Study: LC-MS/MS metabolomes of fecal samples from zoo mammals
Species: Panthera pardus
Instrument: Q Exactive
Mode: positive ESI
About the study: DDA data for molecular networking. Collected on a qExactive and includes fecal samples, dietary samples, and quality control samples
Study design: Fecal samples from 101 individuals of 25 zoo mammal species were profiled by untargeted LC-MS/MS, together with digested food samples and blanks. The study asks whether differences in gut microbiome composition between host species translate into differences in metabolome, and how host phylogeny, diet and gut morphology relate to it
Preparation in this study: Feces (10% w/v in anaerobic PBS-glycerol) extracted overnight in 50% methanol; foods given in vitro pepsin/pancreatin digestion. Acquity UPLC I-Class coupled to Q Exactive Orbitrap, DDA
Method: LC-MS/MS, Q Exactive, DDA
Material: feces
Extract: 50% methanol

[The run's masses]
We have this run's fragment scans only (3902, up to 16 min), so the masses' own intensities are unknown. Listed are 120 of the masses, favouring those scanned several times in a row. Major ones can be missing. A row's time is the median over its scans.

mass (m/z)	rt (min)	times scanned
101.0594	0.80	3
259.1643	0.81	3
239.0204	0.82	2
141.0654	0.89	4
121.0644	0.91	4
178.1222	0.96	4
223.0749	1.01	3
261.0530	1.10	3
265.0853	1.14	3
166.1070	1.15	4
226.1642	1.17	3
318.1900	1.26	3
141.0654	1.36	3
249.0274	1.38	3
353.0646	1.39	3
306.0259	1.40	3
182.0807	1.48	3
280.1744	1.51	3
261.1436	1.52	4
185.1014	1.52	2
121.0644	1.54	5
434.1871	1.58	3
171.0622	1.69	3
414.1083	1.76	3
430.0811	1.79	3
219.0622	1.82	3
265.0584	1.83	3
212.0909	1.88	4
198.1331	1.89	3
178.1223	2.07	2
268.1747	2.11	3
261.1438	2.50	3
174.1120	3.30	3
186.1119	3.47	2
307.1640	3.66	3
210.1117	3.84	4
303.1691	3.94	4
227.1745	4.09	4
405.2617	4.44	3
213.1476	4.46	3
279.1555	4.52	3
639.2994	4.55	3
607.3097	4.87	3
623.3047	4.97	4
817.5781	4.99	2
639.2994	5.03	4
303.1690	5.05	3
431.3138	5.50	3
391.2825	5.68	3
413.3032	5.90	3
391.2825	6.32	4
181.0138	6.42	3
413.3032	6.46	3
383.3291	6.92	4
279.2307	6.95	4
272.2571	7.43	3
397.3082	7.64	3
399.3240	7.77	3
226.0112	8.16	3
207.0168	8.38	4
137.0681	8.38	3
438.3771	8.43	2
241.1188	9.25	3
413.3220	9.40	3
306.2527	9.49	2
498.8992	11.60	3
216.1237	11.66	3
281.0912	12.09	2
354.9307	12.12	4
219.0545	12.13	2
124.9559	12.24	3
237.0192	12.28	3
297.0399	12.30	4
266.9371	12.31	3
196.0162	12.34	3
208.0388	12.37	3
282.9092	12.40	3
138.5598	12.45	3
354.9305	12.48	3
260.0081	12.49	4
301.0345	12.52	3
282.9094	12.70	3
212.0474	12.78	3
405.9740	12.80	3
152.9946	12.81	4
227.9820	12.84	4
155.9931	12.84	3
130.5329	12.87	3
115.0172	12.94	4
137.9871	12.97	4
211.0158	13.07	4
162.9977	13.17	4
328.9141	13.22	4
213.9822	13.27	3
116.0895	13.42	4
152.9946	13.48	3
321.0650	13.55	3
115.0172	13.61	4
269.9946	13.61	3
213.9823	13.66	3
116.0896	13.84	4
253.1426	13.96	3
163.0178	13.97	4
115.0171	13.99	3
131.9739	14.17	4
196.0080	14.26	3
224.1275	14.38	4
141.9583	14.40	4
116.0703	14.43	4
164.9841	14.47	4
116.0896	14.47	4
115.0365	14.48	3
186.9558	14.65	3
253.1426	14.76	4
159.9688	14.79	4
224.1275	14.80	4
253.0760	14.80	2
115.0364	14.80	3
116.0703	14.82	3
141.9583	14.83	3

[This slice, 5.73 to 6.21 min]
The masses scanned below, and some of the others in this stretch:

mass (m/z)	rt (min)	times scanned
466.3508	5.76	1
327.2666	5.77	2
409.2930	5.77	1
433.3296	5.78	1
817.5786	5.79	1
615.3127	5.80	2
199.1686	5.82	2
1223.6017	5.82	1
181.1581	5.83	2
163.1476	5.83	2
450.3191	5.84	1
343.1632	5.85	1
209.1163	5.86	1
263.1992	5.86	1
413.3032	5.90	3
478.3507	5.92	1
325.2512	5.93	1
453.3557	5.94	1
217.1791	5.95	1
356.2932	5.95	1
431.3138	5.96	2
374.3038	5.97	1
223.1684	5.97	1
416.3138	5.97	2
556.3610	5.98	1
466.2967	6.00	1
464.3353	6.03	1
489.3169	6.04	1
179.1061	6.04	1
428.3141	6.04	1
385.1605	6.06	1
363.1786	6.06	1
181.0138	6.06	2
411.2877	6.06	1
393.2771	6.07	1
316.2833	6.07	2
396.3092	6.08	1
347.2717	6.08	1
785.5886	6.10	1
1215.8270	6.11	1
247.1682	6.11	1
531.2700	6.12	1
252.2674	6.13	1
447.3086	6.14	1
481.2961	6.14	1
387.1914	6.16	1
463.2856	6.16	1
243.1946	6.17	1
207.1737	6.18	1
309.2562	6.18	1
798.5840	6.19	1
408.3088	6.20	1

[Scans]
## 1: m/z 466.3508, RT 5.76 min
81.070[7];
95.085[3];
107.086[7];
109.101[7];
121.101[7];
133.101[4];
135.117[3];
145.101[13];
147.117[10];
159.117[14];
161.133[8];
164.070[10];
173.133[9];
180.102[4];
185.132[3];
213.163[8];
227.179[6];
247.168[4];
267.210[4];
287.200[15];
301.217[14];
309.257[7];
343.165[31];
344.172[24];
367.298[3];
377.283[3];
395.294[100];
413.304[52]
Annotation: Ion C27H48NO5+, likely [M+NH4]+ of C27H44O5; structure open. Likely class: Steroids and steroid derivatives.
Peak assignments:
413.304 C27H41O3+ (loss of 2 H2O + NH3)
395.294 C27H39O2+
227.179 C17H23+
213.163 C16H21+
180.102 C10H14NO2+
173.133 C13H17+
164.070 C9H10NO2+
161.133 C12H17+
159.117 C12H15+
147.117 C11H15+
145.101 C11H13+
121.101 C9H13+
109.101 C8H13+
107.086 C8H11+
81.070 C6H9+

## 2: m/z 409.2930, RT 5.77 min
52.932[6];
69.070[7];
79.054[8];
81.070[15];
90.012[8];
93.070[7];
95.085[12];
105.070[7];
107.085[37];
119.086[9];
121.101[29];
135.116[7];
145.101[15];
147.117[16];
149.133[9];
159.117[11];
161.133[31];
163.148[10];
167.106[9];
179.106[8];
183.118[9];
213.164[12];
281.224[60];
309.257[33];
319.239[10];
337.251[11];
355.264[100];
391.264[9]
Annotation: Ion C24H41O5+, likely [M+H]+ of C24H40O5; structure open. Likely class: Steroids and steroid derivatives.
Peak assignments:
355.264 C24H35O2+ (loss of 3 H2O)
309.257 C23H33+
213.164 C16H21+
183.118 C14H15+
179.106 C11H15O2+
167.106 C10H15O2+
163.148 C12H19+
161.133 C12H17+
159.117 C12H15+
147.117 C11H15+
145.101 C11H13+
135.116 C10H15+
121.101 C9H13+
119.086 C9H11+
107.085 C8H11+
105.070 C8H9+
95.085 C7H11+
93.070 C7H9+
81.070 C6H9+
79.054 C6H7+
69.070 C5H9+
Candidates for C24H40O5 [M+H]+, with the chance of each:
3alpha,11beta,12beta-Trihydroxy-5beta-cholan-24-oic Acid, CC(CCC(=O)O)C1CCC2C3CCC4CC(O)CCC4(C)C3C(O)C(O)C12C, p=0.07
CC(CCC(=O)O)C1CCC2C3CCC4CC(O)CCC4(C)C3(O)C(O)CC12C, p=0.05
CC(CCC(=O)O)C1CC(O)C2C3CCC4CC(O)CCC4(C)C3C(O)CC12C, p=0.05
CC(C(=O)O)C(C)C1CCC2C3C(O)CC4CC(O)CCC4(C)C3CC(O)C12C, p=0.05
3beta,5alpha,6beta-Trihydroxycholan-24-oic Acid, CC(CCC(=O)O)C1CCC2C3CC(O)C4(O)CC(O)CCC4(C)C3CCC12C, p=0.04
not listed, p=0.74

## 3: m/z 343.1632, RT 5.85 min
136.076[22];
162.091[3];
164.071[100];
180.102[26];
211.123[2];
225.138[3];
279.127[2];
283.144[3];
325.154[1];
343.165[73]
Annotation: Precursor ion composition C19H23N2O4+; no structure assigned.
Peak assignments:
343.165 C19H23N2O4+ precursor
180.102 C10H14NO2+
164.071 C9H10NO2+
136.076 C8H10NO+

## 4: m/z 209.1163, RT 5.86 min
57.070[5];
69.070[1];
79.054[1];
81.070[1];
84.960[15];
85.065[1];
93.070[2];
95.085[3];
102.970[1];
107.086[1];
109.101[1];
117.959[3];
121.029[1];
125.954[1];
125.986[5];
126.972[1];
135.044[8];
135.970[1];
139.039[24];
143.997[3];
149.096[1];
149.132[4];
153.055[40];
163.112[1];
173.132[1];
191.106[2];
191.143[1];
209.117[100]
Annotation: The ion is C12H17O3+.
Peak assignments:
209.117 C12H17O3+ precursor
191.106 C12H15O2+ (loss of H2O)
153.055 C8H9O3+ (loss of C4H8)
139.039 C7H7O3+ (loss of C5H10)
135.044 C8H7O2+ (loss of C4H10O)
95.085 C7H11+
93.070 C7H9+
57.070 C4H9+
Candidates for C12H16O3 [M+H]+, with the chance of each:
1-(2,4-dihydroxyphenyl)-3-methylpentan-1-one, CCC(C)CC(=O)c1ccc(O)cc1O, p=0.21
1-(2,4-dihydroxyphenyl)-3,3-dimethylbutan-1-one, CC(C)(C)CC(=O)c1ccc(O)cc1O, p=0.03
not listed, p=0.76

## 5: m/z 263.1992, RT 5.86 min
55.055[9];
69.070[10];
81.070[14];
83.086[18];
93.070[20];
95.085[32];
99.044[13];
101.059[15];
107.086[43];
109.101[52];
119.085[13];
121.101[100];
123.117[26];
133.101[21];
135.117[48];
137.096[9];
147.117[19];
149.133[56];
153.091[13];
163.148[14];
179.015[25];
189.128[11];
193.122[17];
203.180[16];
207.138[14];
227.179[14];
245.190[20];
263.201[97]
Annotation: The ion is C17H27O2+.
Peak assignments:
263.201 C17H27O2+ precursor
245.190 C17H25O+ (loss of H2O)
227.179 C17H23+ (loss of 2 H2O)
207.138 C13H19O2+ (loss of C4H8)
203.180 C15H23+ (loss of C2H4O2)
193.122 C12H17O2+ (loss of C5H10)
189.128 C13H17O+ (loss of C4H10O)
163.148 C12H19+
153.091 C9H13O2+
149.133 C11H17+
147.117 C11H15+
137.096 C9H13O+
135.117 C10H15+
133.101 C10H13+
123.117 C9H15+
121.101 C9H13+
119.085 C9H11+
109.101 C8H13+
107.086 C8H11+
101.059 C5H9O2+
99.044 C5H7O2+
95.085 C7H11+
93.070 C7H9+
83.086 C6H11+
81.070 C6H9+
69.070 C5H9+
55.055 C4H7+

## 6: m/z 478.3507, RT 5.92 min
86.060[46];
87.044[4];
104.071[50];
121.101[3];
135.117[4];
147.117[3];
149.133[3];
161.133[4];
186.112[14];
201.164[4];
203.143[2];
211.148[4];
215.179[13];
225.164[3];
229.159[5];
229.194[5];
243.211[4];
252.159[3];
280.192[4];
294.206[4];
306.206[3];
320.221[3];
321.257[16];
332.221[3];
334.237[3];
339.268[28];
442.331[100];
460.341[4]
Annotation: Ion C28H48NO5+, likely [M+H]+ of C28H47NO5; structure open. Likely class: Steroids and steroid derivatives.
Peak assignments:
460.341 C28H46NO4+ (loss of H2O)
442.331 C28H44NO3+ (loss of 2 H2O)
229.194 C17H25+
229.159 C16H21O+
215.179 C16H23+
201.164 C15H21+
186.112 C9H16NO3+
135.117 C10H15+
104.071 C4H10NO2+
87.044 C4H7O2+
86.060 C4H8NO+
Candidates for C28H47NO5 [M+H]+, with the chance of each:
CC(CCC(=O)NCCCC(=O)O)C1CCC2C3CCC4CC(O)CCC4(C)C3CC(O)C12C (in silico), p=0.12
not listed, p=0.88

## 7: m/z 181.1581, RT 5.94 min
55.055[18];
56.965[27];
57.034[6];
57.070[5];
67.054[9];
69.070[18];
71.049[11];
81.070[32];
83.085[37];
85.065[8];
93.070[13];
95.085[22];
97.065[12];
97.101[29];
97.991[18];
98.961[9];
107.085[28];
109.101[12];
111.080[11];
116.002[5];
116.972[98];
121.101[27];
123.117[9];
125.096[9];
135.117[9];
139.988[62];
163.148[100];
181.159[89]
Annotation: The ion is C12H21O+.
Peak assignments:
181.159 C12H21O+ precursor
163.148 C12H19+ (loss of H2O)
135.117 C10H15+ (loss of C2H6O)
125.096 C8H13O+ (loss of C4H8)
123.117 C9H15+ (loss of C3H6O)
121.101 C9H13+ (loss of C3H8O)
111.080 C7H11O+ (loss of C5H10)
109.101 C8H13+ (loss of C4H8O)
107.085 C8H11+ (loss of C4H10O)
97.101 C7H13+ (loss of C5H8O)
97.065 C6H9O+ (loss of C6H12)
95.085 C7H11+ (loss of C5H10O)
93.070 C7H9+ (loss of C5H12O)
85.065 C5H9O+ (loss of C7H12)
83.085 C6H11+ (loss of C6H10O)
81.070 C6H9+
71.049 C4H7O+
69.070 C5H9+
67.054 C5H7+
57.070 C4H9+
57.034 C3H5O+
55.055 C4H7+

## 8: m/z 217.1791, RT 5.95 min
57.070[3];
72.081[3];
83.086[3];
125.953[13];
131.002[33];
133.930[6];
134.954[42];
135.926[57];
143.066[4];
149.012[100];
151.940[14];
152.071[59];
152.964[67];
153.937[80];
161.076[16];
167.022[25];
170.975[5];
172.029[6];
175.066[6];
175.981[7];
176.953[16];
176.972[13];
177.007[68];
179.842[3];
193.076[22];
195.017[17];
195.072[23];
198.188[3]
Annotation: The ion is C12H25O3+. This ion alone may not settle the call. Some main peaks are unassigned, so the spectrum may be mixed.

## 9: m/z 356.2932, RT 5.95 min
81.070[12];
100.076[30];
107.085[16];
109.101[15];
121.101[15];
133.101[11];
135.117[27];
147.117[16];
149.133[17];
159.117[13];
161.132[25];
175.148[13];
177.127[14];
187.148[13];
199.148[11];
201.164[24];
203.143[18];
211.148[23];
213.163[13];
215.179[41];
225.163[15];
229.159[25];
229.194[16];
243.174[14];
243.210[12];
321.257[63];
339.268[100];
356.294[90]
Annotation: The ion is C24H38NO+. Likely class: Steroids and steroid derivatives.
Peak assignments:
356.294 C24H38NO+ precursor
339.268 C24H35O+ (loss of NH3)
321.257 C24H33+ (loss of H2O + NH3)
243.210 C18H27+
243.174 C17H23O+
229.194 C17H25+
229.159 C16H21O+
225.163 C17H21+
215.179 C16H23+
213.163 C16H21+
211.148 C16H19+
203.143 C14H19O+
201.164 C15H21+
199.148 C15H19+
187.148 C14H19+
177.127 C12H17O+
175.148 C13H19+
161.132 C12H17+
159.117 C12H15+
149.133 C11H17+
147.117 C11H15+
135.117 C10H15+
133.101 C10H13+
121.101 C9H13+
109.101 C8H13+
107.085 C8H11+
100.076 C5H10NO+
81.070 C6H9+

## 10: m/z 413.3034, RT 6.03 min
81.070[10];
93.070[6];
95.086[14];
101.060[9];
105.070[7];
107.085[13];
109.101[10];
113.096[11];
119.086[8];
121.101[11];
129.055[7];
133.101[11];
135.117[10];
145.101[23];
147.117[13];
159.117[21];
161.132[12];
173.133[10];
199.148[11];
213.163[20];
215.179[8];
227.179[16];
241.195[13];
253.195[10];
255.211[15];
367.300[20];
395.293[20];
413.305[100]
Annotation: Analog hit: Latimerol | CC(CCCC(CO)CO)C1CCC2C3C(O)CC4CC(O)CCC4(C)C3CC(O)C12C | [M+H-2H2O]+ | delta -4.0313 | -H4. (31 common, 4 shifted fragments) Ion formula C27H41O3+. The scaffold is a hypothesis.
Peak assignments:
413.305 C27H41O3+ precursor
395.293 C27H39O2+ (loss of H2O)
255.211 C19H27+
253.195 C19H25+
241.195 C18H25+
227.179 C17H23+
215.179 C16H23+
213.163 C16H21+
199.148 C15H19+
173.133 C13H17+
161.132 C12H17+
159.117 C12H15+
147.117 C11H15+
145.101 C11H13+
135.117 C10H15+
133.101 C10H13+
121.101 C9H13+
119.086 C9H11+
109.101 C8H13+
107.085 C8H11+
105.070 C8H9+
95.086 C7H11+

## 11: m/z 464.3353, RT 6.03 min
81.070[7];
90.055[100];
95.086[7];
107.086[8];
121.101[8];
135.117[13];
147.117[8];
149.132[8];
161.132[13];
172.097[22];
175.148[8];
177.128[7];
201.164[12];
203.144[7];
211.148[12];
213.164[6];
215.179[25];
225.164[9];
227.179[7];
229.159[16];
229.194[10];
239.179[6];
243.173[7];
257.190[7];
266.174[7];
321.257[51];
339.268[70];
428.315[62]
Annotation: Ala-DCA, C27H45NO5, [M+H]+, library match (level 2). SMILES CC(NC(=O)CCC(C)C1CCC2C3CCC4CC(O)CCC4(C)C3CC(O)C12C)C(=O)O Could also be Alanine conjugated chenodeoxycholic acid (CC(NC(=O)CCC(C)C1CCC2C3C(O)CC4CC(O)CCC4(C)C3CCC12C)C(=O)O).
Peak assignments:
428.315 C27H42NO3+ (loss of 2 H2O)
339.268 C24H35O+
321.257 C24H33+
266.174 C15H24NO3+
257.190 C18H25O+
243.173 C17H23O+
239.179 C18H23+
229.194 C17H25+
229.159 C16H21O+
227.179 C17H23+
225.164 C17H21+
215.179 C16H23+
213.164 C16H21+
211.148 C16H19+
203.144 C14H19O+
201.164 C15H21+
177.128 C12H17O+
175.148 C13H19+
172.097 C8H14NO3+
161.132 C12H17+
149.132 C11H17+
147.117 C11H15+
135.117 C10H15+
121.101 C9H13+
107.086 C8H11+
95.086 C7H11+
90.055 C3H8NO2+
81.070 C6H9+

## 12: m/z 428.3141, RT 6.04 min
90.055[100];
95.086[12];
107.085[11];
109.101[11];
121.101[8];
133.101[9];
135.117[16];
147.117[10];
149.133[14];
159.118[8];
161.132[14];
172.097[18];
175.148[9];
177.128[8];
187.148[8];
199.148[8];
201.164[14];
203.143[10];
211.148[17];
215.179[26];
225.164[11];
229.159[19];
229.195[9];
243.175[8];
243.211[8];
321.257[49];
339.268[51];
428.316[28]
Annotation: Appears at about the same time as scan 11, and the two masses fit one molecule, C27H45NO5, as [M+H]+ there and [M+H-2H2O]+ here. That would make the ion C27H42NO3+.
Peak assignments:
428.316 C27H42NO3+ precursor
339.268 C24H35O+ (loss of C3H7NO2)
321.257 C24H33+
243.211 C18H27+
243.175 C17H23O+
229.195 C17H25+
229.159 C16H21O+
225.164 C17H21+
215.179 C16H23+
211.148 C16H19+
203.143 C14H19O+
201.164 C15H21+
199.148 C15H19+
187.148 C14H19+
177.128 C12H17O+
175.148 C13H19+
172.097 C8H14NO3+
161.132 C12H17+
159.118 C12H15+
149.133 C11H17+
147.117 C11H15+
135.117 C10H15+
133.101 C10H13+
121.101 C9H13+
109.101 C8H13+
107.085 C8H11+
95.086 C7H11+
90.055 C3H8NO2+

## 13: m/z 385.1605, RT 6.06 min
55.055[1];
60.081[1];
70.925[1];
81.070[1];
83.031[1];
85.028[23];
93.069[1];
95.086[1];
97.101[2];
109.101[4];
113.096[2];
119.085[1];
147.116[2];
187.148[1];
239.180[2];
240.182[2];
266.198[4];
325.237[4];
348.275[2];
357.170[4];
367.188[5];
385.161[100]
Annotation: Tentative composition C20H26NaO6+.
Peak assignments:
385.161 C20H26NaO6+ precursor
187.148 C14H19+
147.116 C11H15+
119.085 C9H11+
113.096 C7H13O+
109.101 C8H13+
97.101 C7H13+
95.086 C7H11+
93.069 C7H9+
85.028 C4H5O2+
81.070 C6H9+

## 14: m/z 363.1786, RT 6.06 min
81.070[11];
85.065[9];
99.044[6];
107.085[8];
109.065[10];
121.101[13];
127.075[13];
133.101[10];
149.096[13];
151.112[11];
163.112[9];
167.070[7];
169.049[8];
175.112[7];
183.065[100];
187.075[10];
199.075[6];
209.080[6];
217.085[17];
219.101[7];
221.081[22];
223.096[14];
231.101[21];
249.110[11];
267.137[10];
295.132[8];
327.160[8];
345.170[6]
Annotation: Ion C20H27O6+, likely [M+H]+ of C20H26O6; structure open. Likely class: Prenol lipids.
Peak assignments:
345.170 C20H25O5+ (loss of H2O)
327.160 C20H23O4+ (loss of 2 H2O)
295.132 C19H19O3+
267.137 C18H19O2+
231.101 C14H15O3+
223.096 C12H15O4+
221.081 C12H13O4+
219.101 C13H15O3+
217.085 C13H13O3+
209.080 C11H13O4+
199.075 C13H11O2+
187.075 C12H11O2+
183.065 C9H11O4+
175.112 C12H15O+
169.049 C8H9O4+
167.070 C9H11O3+
163.112 C11H15O+
151.112 C10H15O+
149.096 C10H13O+
133.101 C10H13+
127.075 C7H11O2+
121.101 C9H13+
109.065 C7H9O+
107.085 C8H11+
99.044 C5H7O2+
85.065 C5H9O+
81.070 C6H9+
Candidates for C20H26O6 [M+H]+, with the chance of each:
COC1=C(O)C(=O)C(C)=C(CC=C(C)CCC=C(C)CCC(=O)O)C1=O (in silico), p=0.14
COC1=C(OC)C(=O)C(CC=C(C)CCC=C(C)CCC(=O)O)=CC1=O (in silico), p=0.03
not listed, p=0.83

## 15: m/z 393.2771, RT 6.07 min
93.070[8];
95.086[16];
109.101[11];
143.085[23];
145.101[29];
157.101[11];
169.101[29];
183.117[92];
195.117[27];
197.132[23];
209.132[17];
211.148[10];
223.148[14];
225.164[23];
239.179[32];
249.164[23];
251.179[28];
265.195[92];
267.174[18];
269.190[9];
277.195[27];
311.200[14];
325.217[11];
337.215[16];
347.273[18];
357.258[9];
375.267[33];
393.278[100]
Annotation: The ion is C27H37O2+.
Peak assignments:
393.278 C27H37O2+ precursor
375.267 C27H35O+ (loss of H2O)
357.258 C27H33+ (loss of 2 H2O)
347.273 C26H35+ (loss of CH2O2)
337.215 C23H29O2+ (loss of C4H8)
311.200 C21H27O2+ (loss of C6H10)
277.195 C21H25+
269.190 C19H25O+
267.174 C19H23O+
265.195 C20H25+
251.179 C19H23+
249.164 C19H21+
239.179 C18H23+
225.164 C17H21+
223.148 C17H19+
211.148 C16H19+
209.132 C16H17+
197.132 C15H17+
195.117 C15H15+
183.117 C14H15+
169.101 C13H13+
157.101 C12H13+
145.101 C11H13+
143.085 C11H11+
109.101 C8H13+
95.086 C7H11+
93.070 C7H9+

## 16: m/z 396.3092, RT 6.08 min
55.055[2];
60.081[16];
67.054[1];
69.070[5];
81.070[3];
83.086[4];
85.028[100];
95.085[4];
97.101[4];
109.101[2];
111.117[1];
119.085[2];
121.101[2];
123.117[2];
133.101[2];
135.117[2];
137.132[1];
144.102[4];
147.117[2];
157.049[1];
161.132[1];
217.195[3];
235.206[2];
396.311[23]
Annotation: The ion is C23H42NO4+. Likely class: Fatty Acyls.
Peak assignments:
396.311 C23H42NO4+ precursor
144.102 C7H14NO2+
85.028 C4H5O2+
69.070 C5H9+
60.081 C3H10N+

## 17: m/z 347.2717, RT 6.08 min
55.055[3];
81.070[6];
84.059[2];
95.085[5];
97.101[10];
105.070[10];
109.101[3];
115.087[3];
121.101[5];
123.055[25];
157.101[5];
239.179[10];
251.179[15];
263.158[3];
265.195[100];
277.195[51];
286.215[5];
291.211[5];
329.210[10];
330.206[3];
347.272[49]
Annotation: Tentative composition C26H35+. This ion alone may not settle the call.
Peak assignments:
347.272 C26H35+ precursor
291.211 C22H27+ (loss of C4H8)
277.195 C21H25+ (loss of C5H10)
265.195 C20H25+ (loss of C6H10)
251.179 C19H23+ (loss of C7H12)
239.179 C18H23+
157.101 C12H13+
121.101 C9H13+
105.070 C8H9+
97.101 C7H13+
95.085 C7H11+
81.070 C6H9+

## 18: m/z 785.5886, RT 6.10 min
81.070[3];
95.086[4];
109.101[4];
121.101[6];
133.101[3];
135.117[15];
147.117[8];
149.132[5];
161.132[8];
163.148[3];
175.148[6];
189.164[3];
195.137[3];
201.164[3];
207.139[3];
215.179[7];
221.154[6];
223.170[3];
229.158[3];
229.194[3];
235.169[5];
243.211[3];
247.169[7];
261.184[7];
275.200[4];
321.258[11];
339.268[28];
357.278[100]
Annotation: The ion is C48H81O8+. Likely class: Steroids and steroid derivatives.
Peak assignments:
357.278 C24H37O2+
339.268 C24H35O+
321.258 C24H33+
275.200 C18H27O2+
261.184 C17H25O2+
247.169 C16H23O2+
235.169 C15H23O2+
221.154 C14H21O2+
215.179 C16H23+
175.148 C13H19+
161.132 C12H17+
149.132 C11H17+
147.117 C11H15+
135.117 C10H15+
121.101 C9H13+
109.101 C8H13+

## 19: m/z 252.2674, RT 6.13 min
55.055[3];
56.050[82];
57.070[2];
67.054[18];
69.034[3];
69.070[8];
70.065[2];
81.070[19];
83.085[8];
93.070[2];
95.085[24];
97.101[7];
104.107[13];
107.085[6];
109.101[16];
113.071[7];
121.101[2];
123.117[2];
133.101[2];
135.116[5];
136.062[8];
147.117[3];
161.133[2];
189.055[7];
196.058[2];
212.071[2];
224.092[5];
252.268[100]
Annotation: The ion is C17H34N+.
Peak assignments:
252.268 C17H34N+ precursor
135.116 C10H15+
109.101 C8H13+
107.085 C8H11+
97.101 C7H13+
95.085 C7H11+
83.085 C6H11+
81.070 C6H9+
69.070 C5H9+
67.054 C5H7+
56.050 C3H6N+

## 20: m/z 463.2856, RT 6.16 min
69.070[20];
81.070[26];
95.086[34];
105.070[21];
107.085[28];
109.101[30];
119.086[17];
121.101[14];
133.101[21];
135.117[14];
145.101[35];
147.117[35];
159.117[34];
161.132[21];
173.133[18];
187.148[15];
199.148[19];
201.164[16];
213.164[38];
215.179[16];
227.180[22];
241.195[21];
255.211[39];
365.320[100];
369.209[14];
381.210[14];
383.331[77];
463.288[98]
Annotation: Ion C27H43O4S+, likely [M+H-2H2O]+ of C27H46O6S; structure open. Likely class: Steroids and steroid derivatives.
Peak assignments:
463.288 C27H43O4S+ precursor
383.331 C27H43O+ (loss of SO3)
381.210 C21H33O4S+ (loss of C6H10)
369.209 C20H33O4S+ (loss of C7H10)
365.320 C27H41+ (loss of H2O4S)
255.211 C19H27+
241.195 C18H25+
227.180 C17H23+
215.179 C16H23+
213.164 C16H21+
201.164 C15H21+
199.148 C15H19+
187.148 C14H19+
173.133 C13H17+
161.132 C12H17+
159.117 C12H15+
147.117 C11H15+
145.101 C11H13+
135.117 C10H15+
133.101 C10H13+
121.101 C9H13+
119.086 C9H11+
109.101 C8H13+
107.085 C8H11+
105.070 C8H9+
95.086 C7H11+
81.070 C6H9+
69.070 C5H9+

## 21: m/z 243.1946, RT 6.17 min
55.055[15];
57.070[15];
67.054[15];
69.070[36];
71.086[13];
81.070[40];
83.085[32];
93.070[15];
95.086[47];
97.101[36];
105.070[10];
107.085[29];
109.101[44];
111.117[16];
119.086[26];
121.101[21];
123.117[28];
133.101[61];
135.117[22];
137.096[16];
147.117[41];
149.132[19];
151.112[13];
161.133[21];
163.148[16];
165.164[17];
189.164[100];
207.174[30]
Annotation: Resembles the [M+H]+ spectrum of 16-hydroxypalmitic acid (O=C(O)CCCCCCCCCCCCCCCO, m/z 273.2424); the precursor differs by -C2H6. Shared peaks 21, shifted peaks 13. That gives C14H26O3 ([M+H]+). The scaffold is a hypothesis.
Peak assignments:
207.174 C14H23O+ (loss of 2 H2O)
189.164 C14H21+ (loss of 3 H2O)
165.164 C12H21+ (loss of C2H6O3)
163.148 C12H19+
149.132 C11H17+
147.117 C11H15+
133.101 C10H13+
123.117 C9H15+
121.101 C9H13+
119.086 C9H11+
111.117 C8H15+
109.101 C8H13+
107.085 C8H11+
105.070 C8H9+
97.101 C7H13+
95.086 C7H11+
93.070 C7H9+
83.085 C6H11+
81.070 C6H9+
71.086 C5H11+
69.070 C5H9+
67.054 C5H7+
57.070 C4H9+
55.055 C4H7+

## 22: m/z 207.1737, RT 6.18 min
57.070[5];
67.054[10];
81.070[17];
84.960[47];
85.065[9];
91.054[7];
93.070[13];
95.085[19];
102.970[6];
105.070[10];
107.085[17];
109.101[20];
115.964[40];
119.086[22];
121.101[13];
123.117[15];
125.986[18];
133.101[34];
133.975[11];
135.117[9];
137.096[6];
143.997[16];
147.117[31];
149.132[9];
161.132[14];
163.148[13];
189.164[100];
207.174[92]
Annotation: Appears at about the same time as scan 21, and the two masses fit one molecule, C14H26O3, as [M+H]+ there and [M+H-2H2O]+ here. So this ion is probably C14H23O+.
Peak assignments:
207.174 C14H23O+ precursor
189.164 C14H21+ (loss of H2O)
163.148 C12H19+ (loss of C2H4O)
161.132 C12H17+ (loss of C2H6O)
149.132 C11H17+ (loss of C3H6O)
147.117 C11H15+ (loss of C3H8O)
137.096 C9H13O+ (loss of C5H10)
135.117 C10H15+ (loss of C4H8O)
133.101 C10H13+ (loss of C4H10O)
123.117 C9H15+ (loss of C5H8O)
121.101 C9H13+ (loss of C5H10O)
119.086 C9H11+ (loss of C5H12O)
109.101 C8H13+ (loss of C6H10O)
107.085 C8H11+
105.070 C8H9+
95.085 C7H11+
93.070 C7H9+
91.054 C7H7+
85.065 C5H9O+
81.070 C6H9+
67.054 C5H7+
57.070 C4H9+

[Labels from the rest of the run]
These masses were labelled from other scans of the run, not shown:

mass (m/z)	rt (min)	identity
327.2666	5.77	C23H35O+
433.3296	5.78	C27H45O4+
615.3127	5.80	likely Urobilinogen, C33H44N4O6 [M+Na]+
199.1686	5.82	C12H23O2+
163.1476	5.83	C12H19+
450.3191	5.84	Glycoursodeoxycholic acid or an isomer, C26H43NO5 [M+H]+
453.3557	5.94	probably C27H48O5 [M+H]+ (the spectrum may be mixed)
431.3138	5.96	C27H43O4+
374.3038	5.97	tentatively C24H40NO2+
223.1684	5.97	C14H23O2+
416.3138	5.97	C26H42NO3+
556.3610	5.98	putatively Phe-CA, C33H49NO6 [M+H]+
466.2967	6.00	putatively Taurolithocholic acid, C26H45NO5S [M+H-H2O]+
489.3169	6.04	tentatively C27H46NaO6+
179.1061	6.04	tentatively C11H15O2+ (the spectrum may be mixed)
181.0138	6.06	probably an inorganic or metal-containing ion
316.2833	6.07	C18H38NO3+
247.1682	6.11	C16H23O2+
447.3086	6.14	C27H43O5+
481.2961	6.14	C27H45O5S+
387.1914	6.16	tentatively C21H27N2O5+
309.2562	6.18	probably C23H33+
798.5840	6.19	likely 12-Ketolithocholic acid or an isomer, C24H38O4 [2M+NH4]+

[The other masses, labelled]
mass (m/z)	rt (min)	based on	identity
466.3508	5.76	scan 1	probably C27H44O5 [M+NH4]+
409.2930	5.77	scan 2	probably C24H40O5 [M+H]+
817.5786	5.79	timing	probably [2M+H]+ of the molecule that gives 409.2930 (C24H40O5)
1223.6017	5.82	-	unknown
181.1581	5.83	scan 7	C12H21O+
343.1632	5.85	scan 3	C19H23N2O4+
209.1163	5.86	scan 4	C12H17O3+
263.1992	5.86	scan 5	C17H27O2+
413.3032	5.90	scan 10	C27H41O3+
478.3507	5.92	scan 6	probably C28H47NO5 [M+H]+
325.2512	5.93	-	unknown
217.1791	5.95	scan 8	probably C12H25O3+ (the spectrum may be mixed)
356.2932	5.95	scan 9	C24H38NO+
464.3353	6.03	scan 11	putatively Ala-DCA or an isomer, C27H45NO5 [M+H]+
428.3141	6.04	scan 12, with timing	probably [M+H-2H2O]+ of the molecule that gives 464.3353 (putatively Ala-DCA or an isomer)
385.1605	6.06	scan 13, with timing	probably [M+Na]+ of the molecule that gives 363.1786 (C20H26O6)
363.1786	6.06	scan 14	probably C20H26O6 [M+H]+
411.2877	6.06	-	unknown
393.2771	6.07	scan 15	C27H37O2+
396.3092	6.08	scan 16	C23H42NO4+
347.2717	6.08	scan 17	tentatively C26H35+
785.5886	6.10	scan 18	C48H81O8+
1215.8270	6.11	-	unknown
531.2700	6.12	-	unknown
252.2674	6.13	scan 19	C17H34N+
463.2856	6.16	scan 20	probably C27H46O6S [M+H-2H2O]+
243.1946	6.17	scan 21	probably C14H26O3 [M+H]+
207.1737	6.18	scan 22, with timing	probably [M+H-2H2O]+ of the molecule that gives 243.1946 (C14H26O3)
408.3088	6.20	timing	probably [M+NH4]+ of the molecule that gives 798.5840 (likely 12-Ketolithocholic acid or an isomer)

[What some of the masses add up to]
- At 5.77 min, 2 masses probably come from one molecule, C24H40O5: 409.2930 [M+H]+ and 817.5786 [2M+H]+.
- At 6.03 min, 2 masses probably come from one molecule, putatively Ala-DCA or an isomer (C27H45NO5): 464.3353 [M+H]+ and 428.3141 [M+H-2H2O]+.
- At 6.06 min, 2 masses probably come from one molecule, C20H26O6: 363.1786 [M+H]+ and 385.1605 [M+Na]+.
- At 6.17 min, 2 masses probably come from one molecule, C14H26O3: 243.1946 [M+H]+ and 207.1737 [M+H-2H2O]+.
- At 6.19 min, 2 masses probably come from one molecule, likely 12-Ketolithocholic acid or an isomer (C24H38O4): 798.5840 [2M+NH4]+ and 408.3088 [M+NH4]+.